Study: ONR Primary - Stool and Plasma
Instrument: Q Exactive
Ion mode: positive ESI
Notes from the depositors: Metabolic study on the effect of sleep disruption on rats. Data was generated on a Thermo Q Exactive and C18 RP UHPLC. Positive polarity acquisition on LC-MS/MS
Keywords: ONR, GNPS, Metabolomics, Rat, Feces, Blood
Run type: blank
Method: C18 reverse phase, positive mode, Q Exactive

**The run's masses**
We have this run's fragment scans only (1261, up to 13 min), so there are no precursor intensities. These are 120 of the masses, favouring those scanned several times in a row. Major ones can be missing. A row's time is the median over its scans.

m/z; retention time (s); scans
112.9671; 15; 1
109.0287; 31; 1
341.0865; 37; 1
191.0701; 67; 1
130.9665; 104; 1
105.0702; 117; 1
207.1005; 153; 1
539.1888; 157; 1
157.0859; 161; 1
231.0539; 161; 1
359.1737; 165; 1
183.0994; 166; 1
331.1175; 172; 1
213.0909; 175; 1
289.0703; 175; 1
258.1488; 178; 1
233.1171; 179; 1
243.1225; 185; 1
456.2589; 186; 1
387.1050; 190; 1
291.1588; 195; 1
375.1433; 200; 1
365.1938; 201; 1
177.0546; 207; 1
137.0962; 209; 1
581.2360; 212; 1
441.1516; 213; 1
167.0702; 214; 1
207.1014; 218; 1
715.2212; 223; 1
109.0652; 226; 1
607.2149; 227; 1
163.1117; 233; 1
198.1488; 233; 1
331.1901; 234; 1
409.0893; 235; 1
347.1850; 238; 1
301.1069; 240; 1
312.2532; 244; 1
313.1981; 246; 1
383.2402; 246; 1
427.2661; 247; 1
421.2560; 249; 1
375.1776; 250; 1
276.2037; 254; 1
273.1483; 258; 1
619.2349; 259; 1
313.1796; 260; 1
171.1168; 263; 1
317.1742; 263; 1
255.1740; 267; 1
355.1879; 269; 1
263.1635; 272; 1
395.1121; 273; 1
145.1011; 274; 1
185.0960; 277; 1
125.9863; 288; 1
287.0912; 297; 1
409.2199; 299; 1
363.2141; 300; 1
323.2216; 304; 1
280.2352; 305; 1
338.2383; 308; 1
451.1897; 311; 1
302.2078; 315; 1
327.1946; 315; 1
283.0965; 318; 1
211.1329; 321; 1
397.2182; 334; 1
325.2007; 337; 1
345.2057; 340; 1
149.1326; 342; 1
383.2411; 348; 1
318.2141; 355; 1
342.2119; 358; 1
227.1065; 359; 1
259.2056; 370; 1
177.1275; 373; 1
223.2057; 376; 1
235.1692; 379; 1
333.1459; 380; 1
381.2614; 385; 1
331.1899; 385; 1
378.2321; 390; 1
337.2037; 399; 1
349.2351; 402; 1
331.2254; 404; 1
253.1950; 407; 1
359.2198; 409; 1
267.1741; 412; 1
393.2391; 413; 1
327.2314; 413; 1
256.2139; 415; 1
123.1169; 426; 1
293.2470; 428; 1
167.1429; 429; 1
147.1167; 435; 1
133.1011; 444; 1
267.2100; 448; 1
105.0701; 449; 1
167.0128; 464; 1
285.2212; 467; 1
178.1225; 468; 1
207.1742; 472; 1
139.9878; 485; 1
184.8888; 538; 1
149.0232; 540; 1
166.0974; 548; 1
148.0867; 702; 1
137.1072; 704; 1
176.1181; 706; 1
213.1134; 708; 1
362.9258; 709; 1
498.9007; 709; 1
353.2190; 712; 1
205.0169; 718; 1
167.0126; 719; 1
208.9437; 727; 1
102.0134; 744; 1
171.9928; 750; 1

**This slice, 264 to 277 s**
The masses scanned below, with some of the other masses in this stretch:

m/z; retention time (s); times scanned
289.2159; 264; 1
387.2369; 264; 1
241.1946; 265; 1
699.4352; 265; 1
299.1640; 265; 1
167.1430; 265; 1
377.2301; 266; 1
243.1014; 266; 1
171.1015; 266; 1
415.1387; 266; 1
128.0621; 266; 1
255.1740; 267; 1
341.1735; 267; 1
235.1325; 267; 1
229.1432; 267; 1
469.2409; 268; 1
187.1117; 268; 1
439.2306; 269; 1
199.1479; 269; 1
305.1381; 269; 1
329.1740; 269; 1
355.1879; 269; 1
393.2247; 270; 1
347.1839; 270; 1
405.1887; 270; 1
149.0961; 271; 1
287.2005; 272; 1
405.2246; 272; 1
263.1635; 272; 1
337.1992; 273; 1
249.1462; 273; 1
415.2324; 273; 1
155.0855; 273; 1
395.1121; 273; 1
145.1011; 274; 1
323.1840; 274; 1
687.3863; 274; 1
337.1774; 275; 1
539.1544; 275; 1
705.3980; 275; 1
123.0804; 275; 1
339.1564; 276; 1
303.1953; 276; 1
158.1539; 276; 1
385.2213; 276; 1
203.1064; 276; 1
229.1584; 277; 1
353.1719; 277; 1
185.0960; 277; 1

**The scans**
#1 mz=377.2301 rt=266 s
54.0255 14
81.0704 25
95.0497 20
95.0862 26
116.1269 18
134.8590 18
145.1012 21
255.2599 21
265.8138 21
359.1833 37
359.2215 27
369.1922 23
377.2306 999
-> Ion C20H34NaO5+, likely [M+Na]+ of C20H34O5; structure open.

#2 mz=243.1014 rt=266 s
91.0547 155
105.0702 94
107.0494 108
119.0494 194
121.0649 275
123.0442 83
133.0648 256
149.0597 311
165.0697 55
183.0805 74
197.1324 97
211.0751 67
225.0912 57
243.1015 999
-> Composition C15H15O3+; not identified further. Likely class: Stilbenes.
Fragment ions:
- 91.0547 = C7H7+
- 105.0702 = C8H9+
- 107.0494 = C7H7O+
- 119.0494 = C8H7O+
- 121.0649 = C8H9O+
- 123.0442 = C7H7O2+
- 133.0648 = C9H9O+
- 149.0597 = C9H9O2+
- 165.0697 = C13H9+
- 183.0805 = C13H11O+
- 211.0751 = C14H11O2+
- 225.0912 = C15H13O2+
- 243.1015 = C15H15O3+ precursor

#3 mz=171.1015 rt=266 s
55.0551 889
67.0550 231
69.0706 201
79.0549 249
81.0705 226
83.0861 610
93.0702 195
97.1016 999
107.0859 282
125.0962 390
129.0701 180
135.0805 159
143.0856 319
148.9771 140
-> Composition C9H15O3+; not identified further. Likely class: Lactones.
Fragment ions:
- 55.0551 = C4H7+
- 67.0550 = C5H7+
- 69.0706 = C5H9+
- 79.0549 = C6H7+
- 81.0705 = C6H9+
- 83.0861 = C6H11+
- 93.0702 = C7H9+
- 97.1016 = C7H13+
- 107.0859 = C8H11+
- 125.0962 = C8H13O+
- 135.0805 = C9H11O+

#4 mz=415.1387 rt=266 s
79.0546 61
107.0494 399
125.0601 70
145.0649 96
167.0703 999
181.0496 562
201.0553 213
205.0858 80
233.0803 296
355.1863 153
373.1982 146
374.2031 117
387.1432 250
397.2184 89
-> Composition C22H23O8+; not identified further.
Chance of each structure:
- COc1cc(C=C(C=O)C(C=O)=Cc2cc(OC)c(O)c(OC)c2)cc(OC)c1O as [M+H]+: 19%
- C=C(C(=O)c1cc(OC)c(O)c(OC)c1)C(CO)C(=O)c1cc(OC)c(O)c(OC)c1 as [M+H-H2O]+: 7%
- COc1cc(C2OC(=O)C3C(c4cc(OC)c(O)c(OC)c4)OCC23)cc(OC)c1O as [M+H-H2O]+ (in silico): 4%
- other: 70%
Fragment ions:
- 79.0546 = C6H7+
- 107.0494 = C7H7O+
- 125.0601 = C7H9O2+
- 145.0649 = C10H9O+
- 167.0703 = C9H11O3+
- 181.0496 = C9H9O4+
- 201.0553 = C12H9O3+
- 205.0858 = C12H13O3+

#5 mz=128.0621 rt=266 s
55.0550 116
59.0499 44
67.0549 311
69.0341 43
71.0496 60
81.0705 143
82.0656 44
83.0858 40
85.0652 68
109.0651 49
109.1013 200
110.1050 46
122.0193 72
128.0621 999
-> By mass alone: 67.0549 C5H7+. Formula: undetermined. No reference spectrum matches.

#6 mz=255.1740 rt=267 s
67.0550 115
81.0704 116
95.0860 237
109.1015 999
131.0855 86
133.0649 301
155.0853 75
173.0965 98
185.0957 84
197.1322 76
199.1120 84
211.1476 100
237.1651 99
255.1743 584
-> Composition C18H23O+; not identified further.
Fragment ions:
- 67.0550 = C5H7+
- 81.0704 = C6H9+
- 95.0860 = C7H11+
- 109.1015 = C8H13+
- 131.0855 = C10H11+
- 133.0649 = C9H9O+
- 155.0853 = C12H11+
- 173.0965 = C12H13O+
- 185.0957 = C13H13O+
- 197.1322 = C15H17+
- 199.1120 = C14H15O+
- 237.1651 = C18H21+
- 255.1743 = C18H23O+ precursor

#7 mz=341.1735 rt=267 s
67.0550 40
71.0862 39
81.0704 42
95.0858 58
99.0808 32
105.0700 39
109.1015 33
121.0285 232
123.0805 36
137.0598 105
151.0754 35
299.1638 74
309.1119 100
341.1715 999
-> Precursor loses C2H2O to 299.1638. By mass alone: 123.0805 C8H11O+, 109.1015 C8H13+, 105.0700 C8H9+, 99.0808 C6H11O+, 95.0858 C7H11+, 81.0704 C6H9+, 71.0862 C5H11+, 67.0550 C5H7+. Formula: undetermined. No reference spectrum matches.

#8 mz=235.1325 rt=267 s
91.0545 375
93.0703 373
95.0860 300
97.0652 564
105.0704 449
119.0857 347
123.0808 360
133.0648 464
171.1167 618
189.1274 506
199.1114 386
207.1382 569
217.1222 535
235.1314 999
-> Level 3: related to the [M+H-H2O]+ ion of 12,15-dihydroxy-7-methyl-8-oxabicyclo[11.3.0]hexadeca-2,10-dien-9-one, CC1CCCC=CC2CC(O)CC2C(O)C=CC(=O)O1, with -C2H4 (-28.0313 Da). Ion formula C14H19O3+. The scaffold is a hypothesis.
Fragment ions:
- 91.0545 = C7H7+
- 93.0703 = C7H9+
- 95.0860 = C7H11+
- 105.0704 = C8H9+
- 119.0857 = C9H11+
- 123.0808 = C8H11O+
- 133.0648 = C9H9O+
- 171.1167 = C13H15+
- 189.1274 = C13H17O+
- 199.1114 = C14H15O+
- 217.1222 = C14H17O2+
- 235.1314 = C14H19O3+ precursor

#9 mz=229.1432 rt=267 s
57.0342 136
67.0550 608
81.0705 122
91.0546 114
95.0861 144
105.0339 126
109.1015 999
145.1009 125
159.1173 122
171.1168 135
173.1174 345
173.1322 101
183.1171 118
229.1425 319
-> Ion C12H21O4+, likely [M+H]+ of C12H20O4; structure open.
Fragment ions:
- 57.0342 = C3H5O+
- 67.0550 = C5H7+
- 81.0705 = C6H9+
- 91.0546 = C7H7+
- 95.0861 = C7H11+
- 105.0339 = C7H5O+
- 109.1015 = C8H13+
- 145.1009 = C11H13+
- 173.1174 = C9H17O3+
- 229.1425 = C12H21O4+ precursor

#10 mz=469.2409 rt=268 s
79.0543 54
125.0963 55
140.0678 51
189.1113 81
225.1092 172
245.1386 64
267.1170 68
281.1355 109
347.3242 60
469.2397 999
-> Composition C22H38NaO9+; not identified further.

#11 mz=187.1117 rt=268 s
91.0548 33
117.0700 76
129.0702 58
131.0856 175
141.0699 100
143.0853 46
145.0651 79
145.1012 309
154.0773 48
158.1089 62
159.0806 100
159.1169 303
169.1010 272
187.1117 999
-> Composition C13H15O+; not identified further.
Fragment ions:
- 91.0548 = C7H7+
- 117.0700 = C9H9+
- 129.0702 = C10H9+
- 131.0856 = C10H11+
- 141.0699 = C11H9+
- 143.0853 = C11H11+
- 145.0651 = C10H9O+
- 145.1012 = C11H13+
- 154.0773 = C12H10+•
- 158.1089 = C12H14+•
- 159.0806 = C11H11O+
- 159.1169 = C12H15+
- 169.1010 = C13H13+
- 187.1117 = C13H15O+ precursor

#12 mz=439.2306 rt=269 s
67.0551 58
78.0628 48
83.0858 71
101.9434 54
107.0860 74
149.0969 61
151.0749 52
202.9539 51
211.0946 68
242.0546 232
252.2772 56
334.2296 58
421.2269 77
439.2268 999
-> By mass alone: 149.0969 C10H13O+, 107.0860 C8H11+, 83.0858 C6H11+. Formula: undetermined. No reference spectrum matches.

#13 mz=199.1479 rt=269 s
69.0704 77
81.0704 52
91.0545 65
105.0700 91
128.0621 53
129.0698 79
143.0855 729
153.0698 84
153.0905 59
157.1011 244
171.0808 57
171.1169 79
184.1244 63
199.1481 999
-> Composition C15H19+; not identified further.
Fragment ions:
- 69.0704 = C5H9+
- 81.0704 = C6H9+
- 91.0545 = C7H7+
- 105.0700 = C8H9+
- 129.0698 = C10H9+
- 143.0855 = C11H11+
- 157.1011 = C12H13+
- 171.1169 = C13H15+
- 199.1481 = C15H19+ precursor

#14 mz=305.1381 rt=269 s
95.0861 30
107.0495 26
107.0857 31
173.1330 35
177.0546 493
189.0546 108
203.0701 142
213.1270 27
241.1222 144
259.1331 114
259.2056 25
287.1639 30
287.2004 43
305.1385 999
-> Composition C17H21O5+; not identified further.
Fragment ions:
- 95.0861 = C7H11+
- 107.0495 = C7H7O+
- 107.0857 = C8H11+
- 173.1330 = C13H17+
- 177.0546 = C10H9O3+
- 189.0546 = C11H9O3+
- 203.0701 = C12H11O3+
- 213.1270 = C15H17O+
- 241.1222 = C16H17O2+
- 259.1331 = C16H19O3+
- 305.1385 = C17H21O5+ precursor

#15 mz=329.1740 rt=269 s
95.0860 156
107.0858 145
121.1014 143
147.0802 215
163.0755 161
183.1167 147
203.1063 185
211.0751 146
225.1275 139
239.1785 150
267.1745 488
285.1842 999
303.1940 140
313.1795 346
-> Tentative composition C20H25O4+. This scan alone may not settle the call.
Fragment ions:
- 95.0860 = C7H11+
- 107.0858 = C8H11+
- 121.1014 = C9H13+
- 147.0802 = C10H11O+
- 163.0755 = C10H11O2+
- 183.1167 = C14H15+
- 203.1063 = C13H15O2+
- 211.0751 = C14H11O2+
- 225.1275 = C16H17O+
- 267.1745 = C19H23O+

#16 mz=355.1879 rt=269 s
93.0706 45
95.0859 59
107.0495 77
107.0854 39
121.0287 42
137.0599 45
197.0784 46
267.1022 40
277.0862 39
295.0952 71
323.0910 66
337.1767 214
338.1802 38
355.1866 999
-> By mass alone: 107.0854 C8H11+, 107.0495 C7H7O+, 95.0859 C7H11+, 93.0706 C7H9+. Formula: undetermined. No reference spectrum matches.

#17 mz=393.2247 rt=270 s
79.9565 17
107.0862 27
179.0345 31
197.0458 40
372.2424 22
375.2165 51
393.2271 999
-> Ion C20H34NaO6+, likely [M+Na]+ of C20H34O6; structure open.
Chance of each structure for C20H34O6 [M+Na]+:
- 6-keto-PGF1a, CCCCCC(O)C=CC1C(O)CC(O)C1CC(=O)CCCCC(=O)O: 32%
- grayanotoxin III, CC1(O)CC23CC(O)C4(O)C(CC(O)C4(C)C)C(C)(O)C2CCC1C3O: 7%
- 19R-Hydroxy-PGE1, CC(O)CCCC(O)C=CC1C(O)CC(=O)C1CCCCCCC(=O)O: 3%
- other: 58%
Fragment ions:
- 107.0862 = C8H11+
- 179.0345 = C9H7O4+
- 197.0458 = C9H9O5+
- 393.2271 = C20H34NaO6+ precursor

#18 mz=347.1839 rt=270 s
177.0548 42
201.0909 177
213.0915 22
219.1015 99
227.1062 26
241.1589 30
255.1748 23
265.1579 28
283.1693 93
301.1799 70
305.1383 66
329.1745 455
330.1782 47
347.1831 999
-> Precursor loses H2O to 329.1745, C3H6 to 305.1383, CH2O2 to 301.1799, CH2O2 + H2O to 283.1693. Formula: undetermined. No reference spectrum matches.

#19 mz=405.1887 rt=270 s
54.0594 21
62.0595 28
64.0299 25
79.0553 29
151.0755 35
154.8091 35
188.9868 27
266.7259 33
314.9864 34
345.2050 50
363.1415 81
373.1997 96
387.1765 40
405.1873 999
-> Tentative composition C20H30NaO7+.

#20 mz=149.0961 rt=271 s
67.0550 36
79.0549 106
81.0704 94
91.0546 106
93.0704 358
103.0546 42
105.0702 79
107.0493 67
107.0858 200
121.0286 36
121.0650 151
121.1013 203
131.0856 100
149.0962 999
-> Composition C10H13O+; not identified further.
Fragment ions:
- 67.0550 = C5H7+
- 79.0549 = C6H7+
- 81.0704 = C6H9+
- 91.0546 = C7H7+
- 93.0704 = C7H9+
- 103.0546 = C8H7+
- 105.0702 = C8H9+
- 107.0493 = C7H7O+
- 107.0858 = C8H11+
- 121.0650 = C8H9O+
- 121.1013 = C9H13+
- 131.0856 = C10H11+
- 149.0962 = C10H13O+ precursor

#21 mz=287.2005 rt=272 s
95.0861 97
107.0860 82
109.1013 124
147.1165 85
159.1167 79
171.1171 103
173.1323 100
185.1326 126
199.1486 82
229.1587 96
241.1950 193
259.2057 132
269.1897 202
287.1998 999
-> Composition C19H27O2+; not identified further. May be an in-source fragment.
Fragment ions:
- 95.0861 = C7H11+
- 107.0860 = C8H11+
- 109.1013 = C8H13+
- 147.1165 = C11H15+
- 159.1167 = C12H15+
- 171.1171 = C13H15+
- 173.1323 = C13H17+
- 185.1326 = C14H17+
- 199.1486 = C15H19+
- 229.1587 = C16H21O+
- 241.1950 = C18H25+
- 259.2057 = C18H27O+
- 269.1897 = C19H25O+
- 287.1998 = C19H27O2+ precursor

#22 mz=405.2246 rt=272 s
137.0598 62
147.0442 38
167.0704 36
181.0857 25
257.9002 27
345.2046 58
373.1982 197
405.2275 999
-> Ion C21H34NaO6+, likely [M+Na]+ of C21H34O6; structure open.
Fragment ions:
- 137.0598 = C8H9O2+
- 147.0442 = C9H7O2+
- 167.0704 = C9H11O3+
- 181.0857 = C10H13O3+
- 345.2046 = C19H30NaO4+
- 373.1982 = C20H30NaO5+
- 405.2275 = C21H34NaO6+ precursor

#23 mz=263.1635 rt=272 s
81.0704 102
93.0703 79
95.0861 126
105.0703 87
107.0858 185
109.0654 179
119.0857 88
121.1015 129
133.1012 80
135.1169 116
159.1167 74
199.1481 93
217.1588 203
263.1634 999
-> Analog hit: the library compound | C=C1CCC2C(C)(C(=O)O)CCCC2(C)C1CCC(=CCO)CO | [M+H-H2O]+ | delta -56.0626 | -C4H8. That gives C16H23O3+. Treat the relationship as a lead only.
Fragment ions:
- 81.0704 = C6H9+
- 93.0703 = C7H9+
- 95.0861 = C7H11+
- 105.0703 = C8H9+
- 107.0858 = C8H11+
- 109.0654 = C7H9O+
- 119.0857 = C9H11+
- 121.1015 = C9H13+
- 133.1012 = C10H13+
- 135.1169 = C10H15+
- 159.1167 = C12H15+
- 199.1481 = C15H19+
- 217.1588 = C15H21O+
- 263.1634 = C16H23O3+ precursor

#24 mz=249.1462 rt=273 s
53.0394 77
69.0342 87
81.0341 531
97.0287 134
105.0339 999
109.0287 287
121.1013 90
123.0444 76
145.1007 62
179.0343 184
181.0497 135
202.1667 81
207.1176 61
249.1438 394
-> Reads as inorganic or metal-containing ion. This scan alone may not settle the call.

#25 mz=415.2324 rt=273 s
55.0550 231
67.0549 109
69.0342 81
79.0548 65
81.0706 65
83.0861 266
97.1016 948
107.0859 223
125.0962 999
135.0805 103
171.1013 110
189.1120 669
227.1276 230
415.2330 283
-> Composition C21H35O8+; not identified further.
Fragment ions:
- 55.0550 = C4H7+
- 67.0549 = C5H7+
- 69.0342 = C4H5O+
- 79.0548 = C6H7+
- 81.0706 = C6H9+
- 83.0861 = C6H11+
- 97.1016 = C7H13+
- 107.0859 = C8H11+
- 125.0962 = C8H13O+
- 135.0805 = C9H11O+
- 171.1013 = C9H15O3+
- 189.1120 = C9H17O4+
- 227.1276 = C12H19O4+
- 415.2330 = C21H35O8+ precursor

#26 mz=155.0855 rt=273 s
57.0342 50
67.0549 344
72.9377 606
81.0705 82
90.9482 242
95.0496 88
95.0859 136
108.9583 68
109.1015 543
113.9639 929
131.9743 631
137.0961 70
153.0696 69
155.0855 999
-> Tentative composition C12H11+. Much of the strong signal is not assigned to this ion.

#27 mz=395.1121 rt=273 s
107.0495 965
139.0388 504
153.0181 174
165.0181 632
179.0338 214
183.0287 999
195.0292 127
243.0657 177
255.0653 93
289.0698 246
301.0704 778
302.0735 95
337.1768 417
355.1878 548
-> Ion C22H19O7+, likely [M+H]+ of C22H18O7; structure open. Likely class: Diarylheptanoids.
Chance of each structure for C22H18O7 [M+H]+:
- O=C1c2c(O)cc(O)c(Cc3ccccc3O)c2OC(c2ccc(O)cc2)C1O (in silico): 11%
- Gericudranin E, O=C1c2c(cc(O)c(Cc3ccc(O)cc3)c2O)OC(c2ccc(O)cc2)C1O: 4%
- O=C1c2c(cc(O)c(Cc3ccccc3O)c2O)OC(c2ccc(O)cc2)C1O (in silico): 3%
- other: 82%
Fragment ions:
- 107.0495 = C7H7O+
- 139.0388 = C7H7O3+
- 153.0181 = C7H5O4+
- 165.0181 = C8H5O4+
- 179.0338 = C9H7O4+
- 183.0287 = C8H7O5+
- 195.0292 = C9H7O5+
- 243.0657 = C14H11O4+
- 255.0653 = C15H11O4+
- 301.0704 = C16H13O6+

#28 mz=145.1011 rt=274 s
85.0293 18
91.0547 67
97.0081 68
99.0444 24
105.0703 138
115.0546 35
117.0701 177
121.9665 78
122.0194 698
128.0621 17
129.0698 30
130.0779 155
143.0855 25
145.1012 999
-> Composition C11H13+; not identified further.

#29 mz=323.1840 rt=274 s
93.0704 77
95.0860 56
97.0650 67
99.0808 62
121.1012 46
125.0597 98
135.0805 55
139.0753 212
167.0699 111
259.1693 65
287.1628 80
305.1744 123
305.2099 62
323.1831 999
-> Precursor loses H2O to 305.1744, 2 H2O to 287.1628, CH2O2 + H2O to 259.1693. By mass alone: 135.0805 C9H11O+, 125.0597 C7H9O2+, 121.1012 C9H13+, 99.0808 C6H11O+, 97.0650 C6H9O+, 95.0860 C7H11+, 93.0704 C7H9+. Formula: undetermined. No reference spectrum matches.

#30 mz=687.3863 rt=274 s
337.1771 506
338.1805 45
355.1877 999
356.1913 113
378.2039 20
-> Composition C40H56NaO8+; not identified further.
Fragment ions:
- 337.1771 = C20H26NaO3+
- 355.1877 = C20H28NaO4+

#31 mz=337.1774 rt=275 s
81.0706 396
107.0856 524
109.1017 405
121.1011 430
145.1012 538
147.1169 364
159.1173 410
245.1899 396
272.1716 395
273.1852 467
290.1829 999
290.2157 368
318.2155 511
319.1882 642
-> By mass alone: 159.1173 C12H15+, 147.1169 C11H15+, 145.1012 C11H13+, 121.1011 C9H13+, 109.1017 C8H13+, 107.0856 C8H11+, 81.0706 C6H9+. Formula: undetermined. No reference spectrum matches.

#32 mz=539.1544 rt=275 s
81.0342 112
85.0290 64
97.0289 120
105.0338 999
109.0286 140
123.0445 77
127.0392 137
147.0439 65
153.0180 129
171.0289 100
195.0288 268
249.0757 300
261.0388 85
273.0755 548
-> Likely O=C(OCC1OC(Oc2cc(O)c3c(c2)OC(c2ccc(O)cc2)CC3=O)C(O)C(O)C1O)c1ccccc1 or a close isomer (C28H26O11, [M+H]+). Likely class: Flavonoids.
Fragment ions:
- 81.0342 = C5H5O+
- 85.0290 = C4H5O2+
- 97.0289 = C5H5O2+
- 105.0338 = C7H5O+
- 109.0286 = C6H5O2+
- 123.0445 = C7H7O2+
- 127.0392 = C6H7O3+
- 147.0439 = C9H7O2+
- 153.0180 = C7H5O4+
- 171.0289 = C7H7O5+
- 195.0288 = C9H7O5+
- 249.0757 = C13H13O5+
- 273.0755 = C15H13O5+

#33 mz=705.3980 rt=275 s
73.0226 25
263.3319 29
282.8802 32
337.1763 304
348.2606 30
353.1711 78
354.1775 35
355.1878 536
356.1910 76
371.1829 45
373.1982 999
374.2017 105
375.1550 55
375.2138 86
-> Tentative composition C40H58NaO9+. This ion alone may not settle the call.
Fragment ions:
- 355.1878 = C20H28NaO4+
- 371.1829 = C20H28NaO5+
- 373.1982 = C20H30NaO5+
- 375.2138 = C20H32NaO5+

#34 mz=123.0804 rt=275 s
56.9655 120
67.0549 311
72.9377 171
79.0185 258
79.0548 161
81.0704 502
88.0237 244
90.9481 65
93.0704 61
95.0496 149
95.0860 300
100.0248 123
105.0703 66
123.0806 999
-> Ion C8H11O+, likely [M+H]+ of C8H10O; structure open.
Fragment ions:
- 67.0549 = C5H7+
- 79.0185 = C5H3O+
- 79.0548 = C6H7+
- 81.0704 = C6H9+
- 93.0704 = C7H9+
- 95.0496 = C6H7O+
- 95.0860 = C7H11+
- 105.0703 = C8H9+
- 123.0806 = C8H11O+ precursor

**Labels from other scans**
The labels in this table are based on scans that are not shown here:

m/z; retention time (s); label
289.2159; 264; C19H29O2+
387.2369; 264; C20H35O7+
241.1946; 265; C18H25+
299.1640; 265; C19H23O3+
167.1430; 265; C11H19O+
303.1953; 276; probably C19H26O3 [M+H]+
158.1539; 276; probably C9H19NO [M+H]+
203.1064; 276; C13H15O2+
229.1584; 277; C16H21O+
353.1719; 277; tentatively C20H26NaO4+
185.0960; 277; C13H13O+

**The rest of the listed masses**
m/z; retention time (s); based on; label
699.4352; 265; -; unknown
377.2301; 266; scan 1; probably C20H34O5 [M+Na]+
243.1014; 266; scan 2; C15H15O3+
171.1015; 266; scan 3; C9H15O3+
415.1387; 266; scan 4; C22H23O8+
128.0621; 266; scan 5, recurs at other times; unknown (perhaps background, or a peak's tail)
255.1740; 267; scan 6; C18H23O+
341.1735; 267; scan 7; unknown
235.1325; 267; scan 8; C14H19O3+
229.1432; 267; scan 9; probably C12H20O4 [M+H]+
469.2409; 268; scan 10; probably C22H38NaO9+
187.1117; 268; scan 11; C13H15O+
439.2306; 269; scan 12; unknown
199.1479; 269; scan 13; C15H19+
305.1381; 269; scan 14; C17H21O5+
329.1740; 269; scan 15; tentatively C20H25O4+
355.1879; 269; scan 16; unknown
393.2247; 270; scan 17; probably C20H34O6 [M+Na]+
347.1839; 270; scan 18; unknown
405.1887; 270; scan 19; tentatively C20H30NaO7+
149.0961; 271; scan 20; C10H13O+
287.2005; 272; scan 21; C19H27O2+
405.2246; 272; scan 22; probably C21H34O6 [M+Na]+
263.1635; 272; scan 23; C16H23O3+, in a PEG-type series, so probably a contaminant
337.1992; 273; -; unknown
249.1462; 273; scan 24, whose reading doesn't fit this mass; unknown
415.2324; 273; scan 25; C21H35O8+
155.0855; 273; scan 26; tentatively C12H11+ (the spectrum may be mixed)
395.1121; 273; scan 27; probably C22H18O7 [M+H]+
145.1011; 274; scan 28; probably C11H13+
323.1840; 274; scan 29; unknown
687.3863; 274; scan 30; C40H56NaO8+
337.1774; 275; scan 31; unknown
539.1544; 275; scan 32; likely O=C(OCC1OC(Oc2cc(O)c3c(c2)OC(c2ccc(O)cc2)CC3=O)C(O)C(O)C1O)c1ccccc1 or an isomer, C28H26O11 [M+H]+
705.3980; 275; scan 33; tentatively C40H58NaO9+
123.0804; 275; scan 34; probably C8H10O [M+H]+
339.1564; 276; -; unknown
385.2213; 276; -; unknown